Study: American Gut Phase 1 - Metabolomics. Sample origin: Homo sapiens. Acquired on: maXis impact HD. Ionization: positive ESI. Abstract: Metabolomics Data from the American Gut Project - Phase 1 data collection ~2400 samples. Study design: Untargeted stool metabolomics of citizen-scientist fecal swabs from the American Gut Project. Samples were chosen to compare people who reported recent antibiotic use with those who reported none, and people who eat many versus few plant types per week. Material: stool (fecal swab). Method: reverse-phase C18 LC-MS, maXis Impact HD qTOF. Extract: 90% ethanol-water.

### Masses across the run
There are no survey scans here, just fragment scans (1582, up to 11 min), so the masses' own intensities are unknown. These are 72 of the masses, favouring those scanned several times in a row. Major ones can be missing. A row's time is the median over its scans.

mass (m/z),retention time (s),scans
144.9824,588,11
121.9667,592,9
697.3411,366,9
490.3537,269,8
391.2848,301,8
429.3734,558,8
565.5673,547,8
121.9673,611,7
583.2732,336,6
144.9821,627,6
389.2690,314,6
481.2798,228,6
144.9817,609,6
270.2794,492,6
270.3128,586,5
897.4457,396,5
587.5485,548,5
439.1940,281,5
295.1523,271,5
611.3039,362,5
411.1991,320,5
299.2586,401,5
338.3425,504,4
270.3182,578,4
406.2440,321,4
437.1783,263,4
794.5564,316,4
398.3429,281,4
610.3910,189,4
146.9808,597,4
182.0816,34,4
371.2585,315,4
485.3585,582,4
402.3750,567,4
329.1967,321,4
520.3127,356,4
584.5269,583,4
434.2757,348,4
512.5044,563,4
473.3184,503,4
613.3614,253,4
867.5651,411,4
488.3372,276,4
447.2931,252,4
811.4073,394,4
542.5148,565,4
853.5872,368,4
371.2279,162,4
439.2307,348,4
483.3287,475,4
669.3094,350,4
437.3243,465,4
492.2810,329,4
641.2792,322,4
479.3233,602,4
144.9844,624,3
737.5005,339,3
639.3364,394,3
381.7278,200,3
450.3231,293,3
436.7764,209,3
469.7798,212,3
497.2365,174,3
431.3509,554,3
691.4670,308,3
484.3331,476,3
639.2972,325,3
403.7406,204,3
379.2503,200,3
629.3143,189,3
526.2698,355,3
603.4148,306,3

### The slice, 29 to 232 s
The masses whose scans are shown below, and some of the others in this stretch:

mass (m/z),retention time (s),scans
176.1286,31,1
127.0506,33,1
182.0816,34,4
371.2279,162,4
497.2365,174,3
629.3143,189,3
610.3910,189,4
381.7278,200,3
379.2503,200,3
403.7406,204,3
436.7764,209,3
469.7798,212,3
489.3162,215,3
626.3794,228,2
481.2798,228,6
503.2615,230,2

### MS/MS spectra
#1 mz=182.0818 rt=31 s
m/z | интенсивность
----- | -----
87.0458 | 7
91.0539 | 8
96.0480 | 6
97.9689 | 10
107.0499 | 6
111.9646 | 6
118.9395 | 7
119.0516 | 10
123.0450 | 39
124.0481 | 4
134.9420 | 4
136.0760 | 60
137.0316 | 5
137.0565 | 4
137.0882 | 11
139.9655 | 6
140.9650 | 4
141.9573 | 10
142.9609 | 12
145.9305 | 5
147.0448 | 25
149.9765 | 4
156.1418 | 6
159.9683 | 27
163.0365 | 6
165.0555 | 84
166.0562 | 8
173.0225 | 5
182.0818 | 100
Ion formula C9H12NO3+; adduct and structure open. A better scan would help confirm this.

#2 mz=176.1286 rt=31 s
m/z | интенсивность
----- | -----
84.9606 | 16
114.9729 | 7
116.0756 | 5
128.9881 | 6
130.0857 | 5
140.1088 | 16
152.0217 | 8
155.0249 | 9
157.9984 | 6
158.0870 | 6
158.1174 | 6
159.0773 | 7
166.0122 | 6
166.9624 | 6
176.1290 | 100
Ion formula C8H18NO3+; adduct and structure open. A better scan would help confirm this.

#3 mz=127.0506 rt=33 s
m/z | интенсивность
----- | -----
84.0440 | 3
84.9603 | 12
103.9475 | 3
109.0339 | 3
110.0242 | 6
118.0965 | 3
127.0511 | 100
Ion formula C5H7N2O2+; adduct and structure open. A better scan would help confirm this.

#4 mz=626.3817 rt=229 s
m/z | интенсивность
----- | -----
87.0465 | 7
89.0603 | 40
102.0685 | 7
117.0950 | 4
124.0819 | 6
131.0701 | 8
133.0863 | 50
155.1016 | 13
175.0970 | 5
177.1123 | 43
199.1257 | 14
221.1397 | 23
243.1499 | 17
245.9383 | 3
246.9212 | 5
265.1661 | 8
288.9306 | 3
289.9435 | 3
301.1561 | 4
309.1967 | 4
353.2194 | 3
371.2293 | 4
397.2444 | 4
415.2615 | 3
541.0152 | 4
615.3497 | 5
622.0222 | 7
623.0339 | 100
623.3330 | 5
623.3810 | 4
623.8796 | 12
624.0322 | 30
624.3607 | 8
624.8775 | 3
Low-mass fragments fit 131.0701 C6H11O3+, 89.0603 C4H9O2+. Formula: undetermined. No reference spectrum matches.

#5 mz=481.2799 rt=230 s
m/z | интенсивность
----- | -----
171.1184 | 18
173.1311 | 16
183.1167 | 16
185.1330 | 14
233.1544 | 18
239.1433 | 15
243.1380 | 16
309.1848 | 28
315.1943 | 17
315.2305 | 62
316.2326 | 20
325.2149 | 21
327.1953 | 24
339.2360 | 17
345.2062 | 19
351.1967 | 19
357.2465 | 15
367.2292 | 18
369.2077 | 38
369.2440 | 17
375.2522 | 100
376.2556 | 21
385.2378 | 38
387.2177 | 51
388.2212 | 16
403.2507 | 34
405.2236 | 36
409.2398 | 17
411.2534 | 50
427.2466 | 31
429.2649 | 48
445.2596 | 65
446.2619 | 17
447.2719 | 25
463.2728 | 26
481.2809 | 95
C26H41O8+; most likely C26H40O8 as [M+H]+. No structure assigned.

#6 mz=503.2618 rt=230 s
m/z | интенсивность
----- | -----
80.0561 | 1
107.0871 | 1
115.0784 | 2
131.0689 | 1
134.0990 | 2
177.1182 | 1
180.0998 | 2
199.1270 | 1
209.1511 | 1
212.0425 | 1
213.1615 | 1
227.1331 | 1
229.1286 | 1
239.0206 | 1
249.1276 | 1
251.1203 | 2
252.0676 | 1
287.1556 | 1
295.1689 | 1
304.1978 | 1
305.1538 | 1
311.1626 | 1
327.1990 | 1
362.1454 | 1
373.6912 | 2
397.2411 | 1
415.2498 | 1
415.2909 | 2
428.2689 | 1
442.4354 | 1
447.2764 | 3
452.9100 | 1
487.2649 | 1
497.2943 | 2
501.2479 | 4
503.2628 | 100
Elutes with scan 5, and together they fit one molecule, C26H40O8, as [M+H]+ there and [M+Na]+ here. The ion is then C26H40NaO8+.

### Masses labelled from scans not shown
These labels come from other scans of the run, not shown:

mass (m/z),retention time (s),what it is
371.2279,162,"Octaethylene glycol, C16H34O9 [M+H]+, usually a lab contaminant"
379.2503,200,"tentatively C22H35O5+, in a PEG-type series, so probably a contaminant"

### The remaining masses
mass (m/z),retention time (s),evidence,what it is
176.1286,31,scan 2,probably C8H18NO3+
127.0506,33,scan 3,probably C5H7N2O2+
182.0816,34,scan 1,probably C9H12NO3+
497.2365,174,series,"probably a PEG-type polymer or detergent, one of a series 44.026 Da apart in neutral mass"
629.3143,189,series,"probably a PEG-type polymer or detergent, one of a series 44.026 Da apart in neutral mass"
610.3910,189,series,"probably a PEG-type polymer or detergent, one of a series 44.026 Da apart in neutral mass"
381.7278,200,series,"probably a PEG-type polymer or detergent, one of a series 44.026 Da apart in neutral mass"
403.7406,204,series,"probably a PEG-type polymer or detergent, one of a series 44.026 Da apart in neutral mass"
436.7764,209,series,"probably a PEG-type polymer or detergent, one of a series 44.026 Da apart in neutral mass"
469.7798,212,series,"probably a PEG-type polymer or detergent, one of a series 44.026 Da apart in neutral mass"
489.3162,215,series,"probably a PEG-type polymer or detergent, one of a series 44.026 Da apart in neutral mass"
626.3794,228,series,"probably a PEG-type polymer or detergent, one of a series 44.026 Da apart in neutral mass"
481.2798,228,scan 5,probably C26H40O8 [M+H]+
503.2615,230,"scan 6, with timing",probably [M+Na]+ of the molecule that gives 481.2798 (C26H40O8)

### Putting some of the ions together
- At 228 s, 2 masses probably come from one molecule, C26H40O8: 481.2798 [M+H]+ and 503.2615 [M+Na]+.